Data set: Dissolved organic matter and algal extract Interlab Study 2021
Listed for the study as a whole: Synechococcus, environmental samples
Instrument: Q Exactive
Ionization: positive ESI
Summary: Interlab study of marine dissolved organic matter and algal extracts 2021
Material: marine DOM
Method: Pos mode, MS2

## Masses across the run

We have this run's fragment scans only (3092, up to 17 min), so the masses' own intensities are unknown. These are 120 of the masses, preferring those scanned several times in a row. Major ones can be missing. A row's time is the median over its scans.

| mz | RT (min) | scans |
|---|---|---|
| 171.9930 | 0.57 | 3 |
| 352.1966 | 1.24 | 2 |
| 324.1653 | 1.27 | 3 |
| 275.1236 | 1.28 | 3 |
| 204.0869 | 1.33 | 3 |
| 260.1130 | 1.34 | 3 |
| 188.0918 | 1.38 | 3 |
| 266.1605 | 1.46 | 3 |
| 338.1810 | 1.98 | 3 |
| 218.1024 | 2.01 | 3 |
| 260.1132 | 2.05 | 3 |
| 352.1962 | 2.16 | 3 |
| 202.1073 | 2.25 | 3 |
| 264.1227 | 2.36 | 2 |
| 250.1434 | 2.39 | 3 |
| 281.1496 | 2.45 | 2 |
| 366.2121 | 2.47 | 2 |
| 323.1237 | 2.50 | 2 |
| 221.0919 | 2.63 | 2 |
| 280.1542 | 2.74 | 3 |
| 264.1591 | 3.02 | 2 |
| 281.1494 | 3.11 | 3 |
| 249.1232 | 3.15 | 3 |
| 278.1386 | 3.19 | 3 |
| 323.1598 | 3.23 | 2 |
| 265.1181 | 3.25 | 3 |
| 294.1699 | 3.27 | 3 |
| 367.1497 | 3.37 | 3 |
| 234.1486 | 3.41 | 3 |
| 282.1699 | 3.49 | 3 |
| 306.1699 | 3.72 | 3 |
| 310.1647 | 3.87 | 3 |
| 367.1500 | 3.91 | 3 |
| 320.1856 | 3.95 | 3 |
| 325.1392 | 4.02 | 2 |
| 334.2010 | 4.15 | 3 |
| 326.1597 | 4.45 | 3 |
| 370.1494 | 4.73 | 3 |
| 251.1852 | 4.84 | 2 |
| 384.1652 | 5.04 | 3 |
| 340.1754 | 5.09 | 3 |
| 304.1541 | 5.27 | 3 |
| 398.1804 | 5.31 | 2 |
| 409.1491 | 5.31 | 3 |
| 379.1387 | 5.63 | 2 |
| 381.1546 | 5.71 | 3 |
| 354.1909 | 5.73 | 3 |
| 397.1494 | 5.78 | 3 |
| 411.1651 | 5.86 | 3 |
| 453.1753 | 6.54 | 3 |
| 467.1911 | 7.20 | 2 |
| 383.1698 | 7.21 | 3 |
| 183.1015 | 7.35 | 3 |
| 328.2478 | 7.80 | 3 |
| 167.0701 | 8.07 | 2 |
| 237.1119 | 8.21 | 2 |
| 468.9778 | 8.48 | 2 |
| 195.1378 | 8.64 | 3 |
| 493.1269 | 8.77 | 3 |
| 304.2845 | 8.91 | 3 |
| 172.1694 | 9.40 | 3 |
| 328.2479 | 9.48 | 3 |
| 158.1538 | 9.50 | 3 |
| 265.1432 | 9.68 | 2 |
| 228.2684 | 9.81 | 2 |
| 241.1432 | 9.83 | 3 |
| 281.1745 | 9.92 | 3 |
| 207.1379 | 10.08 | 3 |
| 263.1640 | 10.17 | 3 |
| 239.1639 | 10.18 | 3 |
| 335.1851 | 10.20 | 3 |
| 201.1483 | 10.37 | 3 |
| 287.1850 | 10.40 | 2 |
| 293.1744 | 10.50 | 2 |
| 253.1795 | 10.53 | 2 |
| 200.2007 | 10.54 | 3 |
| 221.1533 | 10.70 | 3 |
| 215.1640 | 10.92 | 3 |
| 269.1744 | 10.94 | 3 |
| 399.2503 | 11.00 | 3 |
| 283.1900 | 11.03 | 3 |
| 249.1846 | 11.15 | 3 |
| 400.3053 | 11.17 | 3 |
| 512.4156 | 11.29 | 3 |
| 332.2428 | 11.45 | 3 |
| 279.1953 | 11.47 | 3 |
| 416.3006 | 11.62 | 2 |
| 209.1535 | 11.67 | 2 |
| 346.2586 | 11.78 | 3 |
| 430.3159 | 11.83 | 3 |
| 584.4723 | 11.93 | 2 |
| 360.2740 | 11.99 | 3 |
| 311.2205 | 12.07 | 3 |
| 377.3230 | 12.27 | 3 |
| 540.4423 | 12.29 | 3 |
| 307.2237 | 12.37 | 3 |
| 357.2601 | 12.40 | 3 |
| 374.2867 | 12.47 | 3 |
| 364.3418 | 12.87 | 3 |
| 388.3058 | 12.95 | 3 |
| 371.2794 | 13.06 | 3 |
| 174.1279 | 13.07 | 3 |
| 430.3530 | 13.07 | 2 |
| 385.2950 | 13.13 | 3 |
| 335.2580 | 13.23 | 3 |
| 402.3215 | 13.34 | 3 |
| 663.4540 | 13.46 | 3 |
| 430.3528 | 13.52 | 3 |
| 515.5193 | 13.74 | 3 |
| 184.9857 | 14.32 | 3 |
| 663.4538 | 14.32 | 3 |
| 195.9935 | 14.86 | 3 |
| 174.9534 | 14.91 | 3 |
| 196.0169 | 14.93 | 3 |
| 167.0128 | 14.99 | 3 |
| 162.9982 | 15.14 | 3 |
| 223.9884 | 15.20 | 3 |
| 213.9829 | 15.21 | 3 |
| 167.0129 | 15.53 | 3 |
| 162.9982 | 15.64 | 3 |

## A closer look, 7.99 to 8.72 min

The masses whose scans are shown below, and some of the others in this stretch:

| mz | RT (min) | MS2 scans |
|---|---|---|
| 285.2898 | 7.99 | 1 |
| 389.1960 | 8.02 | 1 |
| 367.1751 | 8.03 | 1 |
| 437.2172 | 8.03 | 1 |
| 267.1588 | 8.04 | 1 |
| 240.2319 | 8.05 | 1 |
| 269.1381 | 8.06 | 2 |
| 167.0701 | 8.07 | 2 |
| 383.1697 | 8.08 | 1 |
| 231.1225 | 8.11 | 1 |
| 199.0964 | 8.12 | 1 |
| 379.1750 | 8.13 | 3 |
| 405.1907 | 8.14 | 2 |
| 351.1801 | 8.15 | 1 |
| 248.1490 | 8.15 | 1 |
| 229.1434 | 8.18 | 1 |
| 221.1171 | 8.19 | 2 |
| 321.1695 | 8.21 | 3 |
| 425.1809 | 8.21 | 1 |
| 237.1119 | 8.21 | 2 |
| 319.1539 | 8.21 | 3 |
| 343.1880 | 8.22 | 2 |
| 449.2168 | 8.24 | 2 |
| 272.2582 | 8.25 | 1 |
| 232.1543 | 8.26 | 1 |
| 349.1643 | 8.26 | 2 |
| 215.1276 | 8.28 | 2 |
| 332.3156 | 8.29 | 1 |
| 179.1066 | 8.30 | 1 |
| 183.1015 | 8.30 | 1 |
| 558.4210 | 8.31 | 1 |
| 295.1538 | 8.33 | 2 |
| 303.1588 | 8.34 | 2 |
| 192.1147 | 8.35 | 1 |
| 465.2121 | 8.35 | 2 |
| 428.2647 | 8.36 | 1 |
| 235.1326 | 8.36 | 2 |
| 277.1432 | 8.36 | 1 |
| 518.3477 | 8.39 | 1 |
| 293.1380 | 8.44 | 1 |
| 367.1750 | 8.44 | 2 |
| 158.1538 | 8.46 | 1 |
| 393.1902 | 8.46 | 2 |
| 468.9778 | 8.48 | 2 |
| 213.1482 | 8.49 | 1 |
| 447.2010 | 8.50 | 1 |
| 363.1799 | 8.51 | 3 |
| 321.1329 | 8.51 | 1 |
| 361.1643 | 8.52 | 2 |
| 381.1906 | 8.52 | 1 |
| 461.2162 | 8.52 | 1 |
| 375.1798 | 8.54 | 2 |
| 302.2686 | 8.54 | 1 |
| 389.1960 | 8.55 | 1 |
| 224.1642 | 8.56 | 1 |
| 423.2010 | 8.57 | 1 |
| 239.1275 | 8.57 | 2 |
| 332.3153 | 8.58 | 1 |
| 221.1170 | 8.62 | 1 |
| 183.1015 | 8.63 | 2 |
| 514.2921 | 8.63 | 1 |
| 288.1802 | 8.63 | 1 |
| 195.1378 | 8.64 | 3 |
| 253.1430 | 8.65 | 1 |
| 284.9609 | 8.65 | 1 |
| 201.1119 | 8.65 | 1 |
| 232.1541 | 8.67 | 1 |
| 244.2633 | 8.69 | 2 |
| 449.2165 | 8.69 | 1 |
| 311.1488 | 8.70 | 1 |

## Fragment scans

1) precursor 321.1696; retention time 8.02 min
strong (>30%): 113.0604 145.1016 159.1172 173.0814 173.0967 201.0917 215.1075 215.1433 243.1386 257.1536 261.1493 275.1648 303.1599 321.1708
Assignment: The ion is C18H25O5+.
Fragment ions:
- 113.0604 C6H9O2+
- 159.1172 C12H15+
- 173.0814 C8H13O4+
- 173.0967 C12H13O+
- 201.0917 C13H13O2+
- 215.1075 C14H15O2+
- 215.1433 C15H19O+
- 243.1386 C16H19O2+ loss of C2H6O3
- 261.1493 C16H21O3+ loss of C2H4O2
- 275.1648 C17H23O3+ loss of CH2O2
- 303.1599 C18H23O4+ loss of H2O
- 321.1708 C18H25O5+ precursor

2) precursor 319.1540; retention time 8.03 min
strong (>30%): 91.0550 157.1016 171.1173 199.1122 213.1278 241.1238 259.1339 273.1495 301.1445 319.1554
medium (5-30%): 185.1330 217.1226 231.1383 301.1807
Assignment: The ion is C18H23O5+.
Fragment ions:
- 91.0550 C7H7+
- 157.1016 C12H13+
- 171.1173 C13H15+
- 185.1330 C14H17+
- 199.1122 C14H15O+
- 213.1278 C15H17O+
- 217.1226 C14H17O2+
- 231.1383 C15H19O2+ loss of C3H4O3
- 241.1238 C16H17O2+ loss of C2H6O3
- 259.1339 C16H19O3+ loss of C2H4O2
- 273.1495 C17H21O3+ loss of CH2O2
- 301.1445 C18H21O4+ loss of H2O
- 319.1554 C18H23O5+ precursor

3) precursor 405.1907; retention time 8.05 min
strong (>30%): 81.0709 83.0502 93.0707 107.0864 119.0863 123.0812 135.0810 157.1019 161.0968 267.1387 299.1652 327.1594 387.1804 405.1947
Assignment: Ion C22H29O7+, likely [M+H]+ of C22H28O7; structure open.
Fragment ions:
- 81.0709 C6H9+
- 83.0502 C5H7O+
- 93.0707 C7H9+
- 107.0864 C8H11+
- 119.0863 C9H11+
- 157.1019 C12H13+
- 161.0968 C11H13O+
- 267.1387 C18H19O2+
- 299.1652 C19H23O3+
- 327.1594 C20H23O4+ loss of C2H6O3
- 387.1804 C22H27O6+ loss of H2O
- 405.1947 C22H29O7+ precursor

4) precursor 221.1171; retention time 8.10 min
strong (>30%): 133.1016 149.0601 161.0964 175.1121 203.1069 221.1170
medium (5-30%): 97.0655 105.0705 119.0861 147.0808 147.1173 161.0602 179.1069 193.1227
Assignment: The ion is C13H17O3+.
Fragment ions:
- 97.0655 C6H9O+
- 105.0705 C8H9+
- 119.0861 C9H11+
- 147.0808 C10H11O+ loss of C3H6O2
- 147.1173 C11H15+ loss of C2H2O3
- 149.0601 C9H9O2+ loss of C4H8O
- 161.0602 C10H9O2+ loss of C3H8O
- 161.0964 C11H13O+ loss of C2H4O2
- 175.1121 C12H15O+ loss of CH2O2
- 179.1069 C11H15O2+ loss of C2H2O
- 193.1227 C12H17O2+ loss of CO
- 203.1069 C13H15O2+ loss of H2O
- 221.1170 C13H17O3+ precursor

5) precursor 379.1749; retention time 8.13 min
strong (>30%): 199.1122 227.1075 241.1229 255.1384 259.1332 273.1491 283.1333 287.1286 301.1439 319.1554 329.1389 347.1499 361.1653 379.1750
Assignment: Ion C20H27O7+, likely [M+H]+ of C20H26O7; structure open.
Fragment ions:
- 199.1122 C14H15O+
- 227.1075 C15H15O2+
- 241.1229 C16H17O2+
- 255.1384 C17H19O2+
- 259.1332 C16H19O3+
- 273.1491 C17H21O3+
- 283.1333 C18H19O3+
- 287.1286 C17H19O4+ loss of C3H8O3
- 301.1439 C18H21O4+ loss of C2H6O3
- 319.1554 C18H23O5+ loss of C2H4O2
- 329.1389 C19H21O5+
- 347.1499 C19H23O6+ loss of CH4O
- 361.1653 C20H25O6+ loss of H2O
- 379.1750 C20H27O7+ precursor

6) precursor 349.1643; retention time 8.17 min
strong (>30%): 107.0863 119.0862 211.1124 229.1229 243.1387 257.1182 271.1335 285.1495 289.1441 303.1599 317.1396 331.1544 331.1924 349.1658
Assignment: Ion C19H25O6+, likely [M+H]+ of C19H24O6; structure open.
Fragment ions:
- 107.0863 C8H11+
- 119.0862 C9H11+
- 211.1124 C15H15O+
- 229.1229 C15H17O2+
- 243.1387 C16H19O2+
- 257.1182 C16H17O3+ loss of C3H8O3
- 271.1335 C17H19O3+ loss of C2H6O3
- 285.1495 C18H21O3+ loss of CH2O2 + H2O
- 289.1441 C17H21O4+ loss of C2H4O2
- 303.1599 C18H23O4+ loss of CH2O2
- 317.1396 C18H21O5+ loss of CH4O
- 331.1544 C19H23O5+ loss of H2O
- 349.1658 C19H25O6+ precursor

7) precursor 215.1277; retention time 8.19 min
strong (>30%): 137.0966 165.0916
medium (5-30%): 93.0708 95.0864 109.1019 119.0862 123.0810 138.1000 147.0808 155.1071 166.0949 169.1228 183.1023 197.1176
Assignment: Ion C11H19O4+, likely [M+H]+ of C11H18O4; structure open.
Chance of each structure for C11H18O4 [M+H]+:
- 3-cyclohexyl-4-methoxy-4-oxobutanoic acid, COC(=O)C(CC(=O)O)C1CCCCC1 (8%)
- 2-(cyclohexylmethyl)-3-methoxy-3-oxopropanoic acid, COC(=O)C(CC1CCCCC1)C(=O)O (4%)
- something else (88%)
Fragment ions:
- 93.0708 C7H9+
- 95.0864 C7H11+
- 109.1019 C8H13+
- 119.0862 C9H11+
- 137.0966 C9H13O+ loss of C2H6O3
- 147.0808 C10H11O+
- 155.1071 C9H15O2+ loss of C2H4O2
- 165.0916 C10H13O2+
- 169.1228 C10H17O2+ loss of CH2O2
- 183.1023 C10H15O3+ loss of CH4O
- 197.1176 C11H17O3+ loss of H2O

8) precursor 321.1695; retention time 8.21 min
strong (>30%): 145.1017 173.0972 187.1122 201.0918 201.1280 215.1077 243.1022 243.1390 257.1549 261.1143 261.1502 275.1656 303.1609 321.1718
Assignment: Ion C18H25O5+, likely [M+H]+ of C18H24O5; structure open.
Fragment ions:
- 173.0972 C12H13O+
- 187.1122 C13H15O+
- 201.0918 C13H13O2+
- 201.1280 C14H17O+
- 215.1077 C14H15O2+
- 243.1022 C15H15O3+
- 243.1390 C16H19O2+ loss of C2H6O3
- 257.1549 C17H21O2+ loss of CH2O2 + H2O
- 261.1143 C15H17O4+ loss of C3H8O
- 261.1502 C16H21O3+ loss of C2H4O2
- 275.1656 C17H23O3+ loss of CH2O2
- 303.1609 C18H23O4+ loss of H2O
- 321.1718 C18H25O5+ precursor

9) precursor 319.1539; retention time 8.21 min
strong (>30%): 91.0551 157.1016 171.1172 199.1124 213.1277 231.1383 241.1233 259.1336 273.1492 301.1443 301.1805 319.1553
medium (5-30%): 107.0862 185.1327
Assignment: The ion is C18H23O5+.
Fragment ions:
- 91.0551 C7H7+
- 107.0862 C8H11+
- 157.1016 C12H13+
- 171.1172 C13H15+
- 185.1327 C14H17+
- 199.1124 C14H15O+
- 213.1277 C15H17O+
- 231.1383 C15H19O2+ loss of C3H4O3
- 241.1233 C16H17O2+ loss of C2H6O3
- 259.1336 C16H19O3+ loss of C2H4O2
- 273.1492 C17H21O3+ loss of CH2O2
- 301.1443 C18H21O4+ loss of H2O
- 319.1553 C18H23O5+ precursor

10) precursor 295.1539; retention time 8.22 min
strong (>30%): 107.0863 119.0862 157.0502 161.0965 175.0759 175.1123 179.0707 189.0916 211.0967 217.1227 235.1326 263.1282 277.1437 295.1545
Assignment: Ion C16H23O5+, likely [M+H]+ of C16H22O5; structure open.
Fragment ions:
- 107.0863 C8H11+
- 119.0862 C9H11+
- 157.0502 C7H9O4+
- 161.0965 C11H13O+
- 175.0759 C11H11O2+
- 175.1123 C12H15O+
- 179.0707 C10H11O3+
- 189.0916 C12H13O2+
- 211.0967 C11H15O4+ loss of C5H8O
- 217.1227 C14H17O2+ loss of C2H6O3
- 263.1282 C15H19O4+ loss of CH4O
- 277.1437 C16H21O4+ loss of H2O
- 295.1545 C16H23O5+ precursor

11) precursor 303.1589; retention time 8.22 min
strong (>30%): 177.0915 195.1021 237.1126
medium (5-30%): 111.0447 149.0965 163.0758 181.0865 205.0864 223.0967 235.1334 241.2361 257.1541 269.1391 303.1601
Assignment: The ion is C18H23O4+.
Fragment ions:
- 111.0447 C6H7O2+
- 149.0965 C10H13O+
- 163.0758 C10H11O2+
- 177.0915 C11H13O2+
- 181.0865 C10H13O3+
- 195.1021 C11H15O3+
- 205.0864 C12H13O3+ loss of C6H10O
- 223.0967 C12H15O4+ loss of C6H8
- 235.1334 C14H19O3+ loss of C4H4O
- 237.1126 C13H17O4+ loss of C5H6
- 257.1541 C17H21O2+ loss of CH2O2
- 303.1601 C18H23O4+ precursor

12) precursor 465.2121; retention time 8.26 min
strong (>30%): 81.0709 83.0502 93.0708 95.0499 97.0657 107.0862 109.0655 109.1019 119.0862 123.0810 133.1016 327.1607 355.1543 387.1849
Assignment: Ion C24H33O9+, likely [M+H]+ of C24H32O9; structure open.
Fragment ions:
- 81.0709 C6H9+
- 83.0502 C5H7O+
- 93.0708 C7H9+
- 95.0499 C6H7O+
- 97.0657 C6H9O+
- 107.0862 C8H11+
- 109.0655 C7H9O+
- 109.1019 C8H13+
- 119.0862 C9H11+
- 327.1607 C20H23O4+
- 355.1543 C21H23O5+

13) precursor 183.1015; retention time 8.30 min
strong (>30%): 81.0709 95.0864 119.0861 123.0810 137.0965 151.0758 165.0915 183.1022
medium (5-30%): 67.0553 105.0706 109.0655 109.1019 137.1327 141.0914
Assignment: The ion is C10H15O3+.
Fragment ions:
- 67.0553 C5H7+
- 81.0709 C6H9+
- 95.0864 C7H11+ loss of C3H4O3
- 105.0706 C8H9+ loss of C2H6O3
- 109.0655 C7H9O+ loss of C3H6O2
- 109.1019 C8H13+ loss of C2H2O3
- 119.0861 C9H11+ loss of CH2O2 + H2O
- 137.0965 C9H13O+ loss of CH2O2
- 141.0914 C8H13O2+ loss of C2H2O
- 151.0758 C9H11O2+ loss of CH4O
- 165.0915 C10H13O2+ loss of H2O
- 183.1022 C10H15O3+ precursor

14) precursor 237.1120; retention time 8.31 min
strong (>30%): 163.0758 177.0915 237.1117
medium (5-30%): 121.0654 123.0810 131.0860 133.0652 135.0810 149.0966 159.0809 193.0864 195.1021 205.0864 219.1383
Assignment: The ion is C13H17O4+.
Fragment ions:
- 121.0654 C8H9O+
- 131.0860 C10H11+
- 133.0652 C9H9O+
- 149.0966 C10H13O+ loss of C3H4O3
- 159.0809 C11H11O+ loss of C2H6O3
- 163.0758 C10H11O2+ loss of C3H6O2
- 177.0915 C11H13O2+ loss of C2H4O2
- 193.0864 C11H13O3+ loss of C2H4O
- 195.1021 C11H15O3+ loss of C2H2O
- 205.0864 C12H13O3+ loss of CH4O
- 237.1117 C13H17O4+ precursor

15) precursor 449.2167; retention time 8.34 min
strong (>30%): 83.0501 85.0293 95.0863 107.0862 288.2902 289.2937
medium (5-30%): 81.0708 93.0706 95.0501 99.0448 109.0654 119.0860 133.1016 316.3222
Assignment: Ion C24H33O8+, likely [M+H]+ of C24H32O8; structure open.
Fragment ions:
- 81.0708 C6H9+
- 83.0501 C5H7O+
- 85.0293 C4H5O2+
- 93.0706 C7H9+
- 95.0501 C6H7O+
- 95.0863 C7H11+
- 99.0448 C5H7O2+
- 107.0862 C8H11+
- 109.0654 C7H9O+
- 119.0860 C9H11+

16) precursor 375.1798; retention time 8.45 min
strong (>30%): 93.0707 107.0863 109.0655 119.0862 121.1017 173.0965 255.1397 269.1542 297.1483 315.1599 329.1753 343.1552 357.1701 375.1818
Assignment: Ion C21H27O6+, likely [M+H]+ of C21H26O6; structure open.
Fragment ions:
- 93.0707 C7H9+
- 107.0863 C8H11+
- 109.0655 C7H9O+
- 119.0862 C9H11+
- 173.0965 C12H13O+
- 255.1397 C17H19O2+
- 269.1542 C18H21O2+
- 315.1599 C19H23O4+ loss of C2H4O2
- 329.1753 C20H25O4+ loss of CH2O2
- 343.1552 C20H23O5+ loss of CH4O
- 357.1701 C21H25O5+ loss of H2O
- 375.1818 C21H27O6+ precursor

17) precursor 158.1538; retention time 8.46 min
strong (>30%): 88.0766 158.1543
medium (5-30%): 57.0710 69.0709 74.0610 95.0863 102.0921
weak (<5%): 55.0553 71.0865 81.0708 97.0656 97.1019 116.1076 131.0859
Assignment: The ion is C9H20NO+.
Fragment ions:
- 55.0553 C4H7+
- 57.0710 C4H9+
- 69.0709 C5H9+ loss of C4H11NO
- 71.0865 C5H11+ loss of C4H9NO
- 74.0610 C3H8NO+ loss of C6H12
- 81.0708 C6H9+
- 88.0766 C4H10NO+ loss of C5H10
- 95.0863 C7H11+
- 97.1019 C7H13+ loss of C2H7NO
- 102.0921 C5H12NO+ loss of C4H8
- 116.1076 C6H14NO+ loss of C3H6
- 158.1543 C9H20NO+ precursor

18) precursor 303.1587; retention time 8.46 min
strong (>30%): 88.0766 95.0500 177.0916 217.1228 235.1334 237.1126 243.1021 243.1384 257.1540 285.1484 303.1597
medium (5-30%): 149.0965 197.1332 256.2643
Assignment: The ion is C18H23O4+.
Fragment ions:
- 95.0500 C6H7O+
- 149.0965 C10H13O+
- 177.0916 C11H13O2+
- 197.1332 C15H17+
- 217.1228 C14H17O2+ loss of C4H6O2
- 235.1334 C14H19O3+ loss of C4H4O
- 237.1126 C13H17O4+ loss of C5H6
- 243.1021 C15H15O3+ loss of C3H8O
- 243.1384 C16H19O2+ loss of C2H4O2
- 257.1540 C17H21O2+ loss of CH2O2
- 303.1597 C18H23O4+ precursor

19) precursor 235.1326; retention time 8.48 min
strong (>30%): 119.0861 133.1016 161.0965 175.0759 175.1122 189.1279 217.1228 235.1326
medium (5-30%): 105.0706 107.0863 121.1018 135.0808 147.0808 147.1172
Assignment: The ion is C14H19O3+.
Fragment ions:
- 105.0706 C8H9+
- 107.0863 C8H11+
- 119.0861 C9H11+
- 147.0808 C10H11O+ loss of C4H8O2
- 147.1172 C11H15+ loss of C3H4O3
- 161.0965 C11H13O+ loss of C3H6O2
- 175.0759 C11H11O2+ loss of C3H8O
- 175.1122 C12H15O+ loss of C2H4O2
- 189.1279 C13H17O+ loss of CH2O2
- 217.1228 C14H17O2+ loss of H2O
- 235.1326 C14H19O3+ precursor

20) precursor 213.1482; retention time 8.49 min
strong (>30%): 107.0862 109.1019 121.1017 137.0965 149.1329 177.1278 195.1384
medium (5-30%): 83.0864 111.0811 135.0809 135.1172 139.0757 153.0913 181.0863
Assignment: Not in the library, but it fragments like 5-Dodecanolide (CCCCCCCC1CCCC(=O)O1) offset by +13.9793 = +O -H2. Likely C12H20O3, observed as [M+H]+. Treat the relationship as a lead only.
Fragment ions:
- 83.0864 C6H11+
- 107.0862 C8H11+
- 109.1019 C8H13+
- 111.0811 C7H11O+
- 135.1172 C10H15+ loss of C2H6O3
- 137.0965 C9H13O+ loss of C3H8O2
- 139.0757 C8H11O2+ loss of C4H10O
- 153.0913 C9H13O2+ loss of C3H8O
- 177.1278 C12H17O+ loss of 2 H2O
- 195.1384 C12H19O2+ loss of H2O

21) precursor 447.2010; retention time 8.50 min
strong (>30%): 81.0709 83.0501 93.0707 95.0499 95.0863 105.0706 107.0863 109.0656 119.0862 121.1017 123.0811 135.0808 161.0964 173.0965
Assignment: The ion is C24H31O8+.
Fragment ions:
- 81.0709 C6H9+
- 83.0501 C5H7O+
- 93.0707 C7H9+
- 95.0499 C6H7O+
- 95.0863 C7H11+
- 105.0706 C8H9+
- 107.0863 C8H11+
- 109.0656 C7H9O+
- 119.0862 C9H11+
- 161.0964 C11H13O+
- 173.0965 C12H13O+

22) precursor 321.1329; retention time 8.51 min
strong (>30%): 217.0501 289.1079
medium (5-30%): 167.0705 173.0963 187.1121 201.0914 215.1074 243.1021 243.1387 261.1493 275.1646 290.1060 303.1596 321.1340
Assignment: Ion C17H21O6+, likely [M+H]+ of C17H20O6; structure open.
Fragment ions:
- 167.0705 C9H11O3+
- 173.0963 C12H13O+
- 187.1121 C13H15O+
- 201.0914 C13H13O2+
- 215.1074 C14H15O2+
- 217.0501 C12H9O4+
- 243.1021 C15H15O3+ loss of C2H6O3
- 243.1387 C16H19O2+ loss of CH2O4
- 289.1079 C16H17O5+ loss of CH4O
- 321.1340 C17H21O6+ precursor

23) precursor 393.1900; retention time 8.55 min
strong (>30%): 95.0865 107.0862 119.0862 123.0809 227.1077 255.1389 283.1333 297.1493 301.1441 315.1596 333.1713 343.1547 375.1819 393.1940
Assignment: Ion C21H29O7+, likely [M+H]+ of C21H28O7; structure open.
Fragment ions:
- 95.0865 C7H11+
- 107.0862 C8H11+
- 119.0862 C9H11+
- 227.1077 C15H15O2+
- 255.1389 C17H19O2+
- 283.1333 C18H19O3+
- 297.1493 C19H21O3+
- 301.1441 C18H21O4+ loss of C3H8O3
- 315.1596 C19H23O4+ loss of C2H6O3
- 333.1713 C19H25O5+ loss of C2H4O2
- 343.1547 C20H23O5+
- 375.1819 C21H27O6+ loss of H2O
- 393.1940 C21H29O7+ precursor

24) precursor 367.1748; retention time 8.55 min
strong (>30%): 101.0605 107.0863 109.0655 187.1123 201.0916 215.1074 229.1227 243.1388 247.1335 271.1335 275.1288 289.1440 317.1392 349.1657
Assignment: The ion is C19H27O7+.
Fragment ions:
- 101.0605 C5H9O2+
- 107.0863 C8H11+
- 109.0655 C7H9O+
- 187.1123 C13H15O+
- 201.0916 C13H13O2+
- 215.1074 C14H15O2+
- 229.1227 C15H17O2+
- 243.1388 C16H19O2+
- 247.1335 C15H19O3+
- 271.1335 C17H19O3+
- 275.1288 C16H19O4+ loss of C3H8O3
- 289.1440 C17H21O4+ loss of C2H6O3
- 317.1392 C18H21O5+
- 349.1657 C19H25O6+ loss of H2O

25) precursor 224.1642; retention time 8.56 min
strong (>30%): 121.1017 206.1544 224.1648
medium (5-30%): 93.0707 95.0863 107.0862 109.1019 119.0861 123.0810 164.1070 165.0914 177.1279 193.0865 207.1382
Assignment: The ion is C13H22NO2+.
Fragment ions:
- 93.0707 C7H9+
- 95.0863 C7H11+
- 107.0862 C8H11+
- 109.1019 C8H13+
- 119.0861 C9H11+
- 164.1070 C10H14NO+ loss of C3H8O
- 165.0914 C10H13O2+ loss of C3H9N
- 177.1279 C12H17O+ loss of CH5NO
- 206.1544 C13H20NO+ loss of H2O
- 207.1382 C13H19O2+ loss of NH3
- 224.1648 C13H22NO2+ precursor

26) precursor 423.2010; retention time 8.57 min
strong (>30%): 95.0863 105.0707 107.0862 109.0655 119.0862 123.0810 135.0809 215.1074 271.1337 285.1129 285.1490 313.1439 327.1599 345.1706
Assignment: Ion C22H31O8+, likely [M+H]+ of C22H30O8; structure open.
Fragment ions:
- 95.0863 C7H11+
- 105.0707 C8H9+
- 107.0862 C8H11+
- 109.0655 C7H9O+
- 119.0862 C9H11+
- 215.1074 C14H15O2+
- 271.1337 C17H19O3+
- 285.1490 C18H21O3+
- 313.1439 C19H21O4+
- 327.1599 C20H23O4+
- 345.1706 C20H25O5+ loss of C2H6O3

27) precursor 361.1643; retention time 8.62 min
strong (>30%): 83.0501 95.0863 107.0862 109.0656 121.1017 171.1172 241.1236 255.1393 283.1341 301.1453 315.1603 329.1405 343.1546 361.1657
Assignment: The ion is C20H25O6+.
Fragment ions:
- 83.0501 C5H7O+
- 95.0863 C7H11+
- 107.0862 C8H11+
- 109.0656 C7H9O+
- 171.1172 C13H15+
- 241.1236 C16H17O2+
- 255.1393 C17H19O2+
- 283.1341 C18H19O3+ loss of C2H6O3
- 301.1453 C18H21O4+ loss of C2H4O2
- 315.1603 C19H23O4+ loss of CH2O2
- 329.1405 C19H21O5+ loss of CH4O
- 343.1546 C20H23O5+ loss of H2O
- 361.1657 C20H25O6+ precursor

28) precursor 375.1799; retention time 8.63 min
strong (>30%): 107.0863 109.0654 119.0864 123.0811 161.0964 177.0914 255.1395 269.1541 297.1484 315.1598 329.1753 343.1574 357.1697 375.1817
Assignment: The ion is C21H27O6+.
Fragment ions:
- 107.0863 C8H11+
- 109.0654 C7H9O+
- 119.0864 C9H11+
- 161.0964 C11H13O+
- 177.0914 C11H13O2+
- 255.1395 C17H19O2+
- 269.1541 C18H21O2+
- 315.1598 C19H23O4+ loss of C2H4O2
- 329.1753 C20H25O4+ loss of CH2O2
- 375.1817 C21H27O6+ precursor

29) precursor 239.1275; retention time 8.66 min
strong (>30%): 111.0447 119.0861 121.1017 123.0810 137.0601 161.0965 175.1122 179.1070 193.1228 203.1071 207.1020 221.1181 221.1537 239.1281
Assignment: The ion is C13H19O4+.
Fragment ions:
- 111.0447 C6H7O2+
- 119.0861 C9H11+
- 137.0601 C8H9O2+
- 161.0965 C11H13O+ loss of C2H6O3
- 175.1122 C12H15O+ loss of CH2O2 + H2O
- 179.1070 C11H15O2+ loss of C2H4O2
- 193.1228 C12H17O2+ loss of CH2O2
- 203.1071 C13H15O2+ loss of 2 H2O
- 207.1020 C12H15O3+ loss of CH4O
- 221.1181 C13H17O3+ loss of H2O
- 239.1281 C13H19O4+ precursor

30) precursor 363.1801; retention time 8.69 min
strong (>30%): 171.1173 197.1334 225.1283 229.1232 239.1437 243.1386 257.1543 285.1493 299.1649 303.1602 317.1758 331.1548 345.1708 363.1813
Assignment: The ion is C20H27O6+.
Fragment ions:
- 171.1173 C13H15+
- 197.1334 C15H17+
- 225.1283 C16H17O+
- 229.1232 C15H17O2+
- 239.1437 C17H19O+
- 243.1386 C16H19O2+
- 257.1543 C17H21O2+
- 285.1493 C18H21O3+ loss of C2H6O3
- 299.1649 C19H23O3+ loss of CH2O2 + H2O
- 303.1602 C18H23O4+ loss of C2H4O2
- 317.1758 C19H25O4+ loss of CH2O2
- 331.1548 C19H23O5+ loss of CH4O
- 345.1708 C20H25O5+ loss of H2O
- 363.1813 C20H27O6+ precursor

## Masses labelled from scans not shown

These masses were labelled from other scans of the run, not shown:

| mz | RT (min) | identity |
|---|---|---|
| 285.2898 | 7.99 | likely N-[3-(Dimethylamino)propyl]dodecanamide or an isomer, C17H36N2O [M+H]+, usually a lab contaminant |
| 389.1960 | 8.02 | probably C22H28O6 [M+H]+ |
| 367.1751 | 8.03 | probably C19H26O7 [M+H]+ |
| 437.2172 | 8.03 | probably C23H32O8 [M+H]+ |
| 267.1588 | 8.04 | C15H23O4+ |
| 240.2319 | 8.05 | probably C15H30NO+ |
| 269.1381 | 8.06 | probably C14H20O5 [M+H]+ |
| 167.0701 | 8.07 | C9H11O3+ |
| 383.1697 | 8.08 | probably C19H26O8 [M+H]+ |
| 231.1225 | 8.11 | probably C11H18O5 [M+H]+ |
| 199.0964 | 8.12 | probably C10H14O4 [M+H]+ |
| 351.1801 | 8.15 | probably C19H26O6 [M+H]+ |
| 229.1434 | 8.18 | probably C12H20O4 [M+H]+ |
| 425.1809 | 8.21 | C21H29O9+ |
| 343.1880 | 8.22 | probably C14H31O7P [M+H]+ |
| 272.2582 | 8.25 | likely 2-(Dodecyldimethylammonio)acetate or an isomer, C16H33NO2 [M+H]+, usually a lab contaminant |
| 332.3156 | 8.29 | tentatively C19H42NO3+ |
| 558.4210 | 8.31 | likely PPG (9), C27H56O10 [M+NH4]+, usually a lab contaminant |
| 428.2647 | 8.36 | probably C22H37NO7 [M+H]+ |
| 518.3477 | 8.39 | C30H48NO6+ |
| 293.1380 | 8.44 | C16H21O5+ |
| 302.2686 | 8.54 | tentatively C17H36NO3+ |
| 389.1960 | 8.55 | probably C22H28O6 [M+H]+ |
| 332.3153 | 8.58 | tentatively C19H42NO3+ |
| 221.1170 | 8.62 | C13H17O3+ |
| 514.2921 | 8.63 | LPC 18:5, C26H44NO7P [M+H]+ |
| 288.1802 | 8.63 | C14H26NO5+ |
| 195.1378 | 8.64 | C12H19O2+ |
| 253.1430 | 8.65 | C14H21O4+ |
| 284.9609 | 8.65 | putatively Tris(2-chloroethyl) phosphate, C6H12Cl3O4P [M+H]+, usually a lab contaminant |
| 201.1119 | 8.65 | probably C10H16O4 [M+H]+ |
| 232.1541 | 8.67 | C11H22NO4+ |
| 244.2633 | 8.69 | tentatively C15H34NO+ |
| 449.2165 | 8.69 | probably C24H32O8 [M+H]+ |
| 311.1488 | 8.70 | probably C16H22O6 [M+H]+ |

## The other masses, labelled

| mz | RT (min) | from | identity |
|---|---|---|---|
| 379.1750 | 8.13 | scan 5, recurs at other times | probably C20H26O7 [M+H]+ (perhaps background, or a peak's tail) |
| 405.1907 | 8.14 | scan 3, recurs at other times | probably C22H28O7 [M+H]+ (perhaps background, or a peak's tail) |
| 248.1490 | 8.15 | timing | probably [M+NH4]+ of the molecule that gives 231.1225 (C11H18O5) |
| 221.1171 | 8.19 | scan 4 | C13H17O3+ |
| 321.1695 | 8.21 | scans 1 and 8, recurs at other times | probably C18H24O5 [M+H]+ (perhaps background, or a peak's tail) |
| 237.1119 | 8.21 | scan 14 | C13H17O4+ |
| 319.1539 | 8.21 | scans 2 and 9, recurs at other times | C18H23O5+ (perhaps background, or a peak's tail) |
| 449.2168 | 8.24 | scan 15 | probably C24H32O8 [M+H]+ |
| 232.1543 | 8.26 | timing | probably [M+NH4]+ of the molecule that gives 215.1276 (C11H18O4) |
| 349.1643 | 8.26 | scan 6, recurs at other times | probably C19H24O6 [M+H]+ (perhaps background, or a peak's tail) |
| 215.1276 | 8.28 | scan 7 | probably C11H18O4 [M+H]+ |
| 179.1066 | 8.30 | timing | probably [M+H-2H2O]+ of the molecule that gives 215.1276 (C11H18O4) |
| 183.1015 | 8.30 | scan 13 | C10H15O3+ |
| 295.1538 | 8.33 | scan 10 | probably C16H22O5 [M+H]+ |
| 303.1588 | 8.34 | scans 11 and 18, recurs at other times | C18H23O4+ (perhaps background, or a peak's tail) |
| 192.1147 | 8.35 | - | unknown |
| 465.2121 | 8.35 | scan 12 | probably C24H32O9 [M+H]+ |
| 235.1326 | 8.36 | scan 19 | C14H19O3+ |
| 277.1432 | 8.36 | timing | probably [M+H-H2O]+ of the molecule that gives 295.1538 (C16H22O5) |
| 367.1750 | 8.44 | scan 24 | C19H27O7+ |
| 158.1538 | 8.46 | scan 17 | C9H20NO+ |
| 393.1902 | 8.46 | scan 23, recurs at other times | probably C21H28O7 [M+H]+ (perhaps background, or a peak's tail) |
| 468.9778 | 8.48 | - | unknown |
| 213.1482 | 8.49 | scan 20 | probably C12H20O3 [M+H]+ |
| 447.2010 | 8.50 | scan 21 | C24H31O8+ |
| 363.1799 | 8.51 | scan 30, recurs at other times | C20H27O6+ (perhaps background, or a peak's tail) |
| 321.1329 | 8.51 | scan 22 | probably C17H20O6 [M+H]+ |
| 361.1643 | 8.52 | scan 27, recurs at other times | C20H25O6+ (perhaps background, or a peak's tail) |
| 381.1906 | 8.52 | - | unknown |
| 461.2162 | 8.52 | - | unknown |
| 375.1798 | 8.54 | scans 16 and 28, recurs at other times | probably C21H26O6 [M+H]+ (perhaps background, or a peak's tail) |
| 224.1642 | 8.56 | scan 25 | C13H22NO2+ |
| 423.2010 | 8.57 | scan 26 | probably C22H30O8 [M+H]+ |
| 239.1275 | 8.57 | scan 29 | C13H19O4+ |
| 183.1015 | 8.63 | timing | probably [M+H-H2O]+ of the molecule that gives 201.1119 (C10H16O4) |

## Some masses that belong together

- At 8.11 min, 2 masses probably come from one molecule, C11H18O5: 231.1225 [M+H]+ and 248.1490 [M+NH4]+.
- At 8.28 min, 3 masses probably come from one molecule, C11H18O4: 215.1276 [M+H]+, 232.1543 [M+NH4]+ and 179.1066 [M+H-2H2O]+.
- At 8.33 min, 2 masses probably come from one molecule, C16H22O5: 295.1538 [M+H]+ and 277.1432 [M+H-H2O]+.
- At 8.65 min, 2 masses probably come from one molecule, C10H16O4: 201.1119 [M+H]+ and 183.1015 [M+H-H2O]+.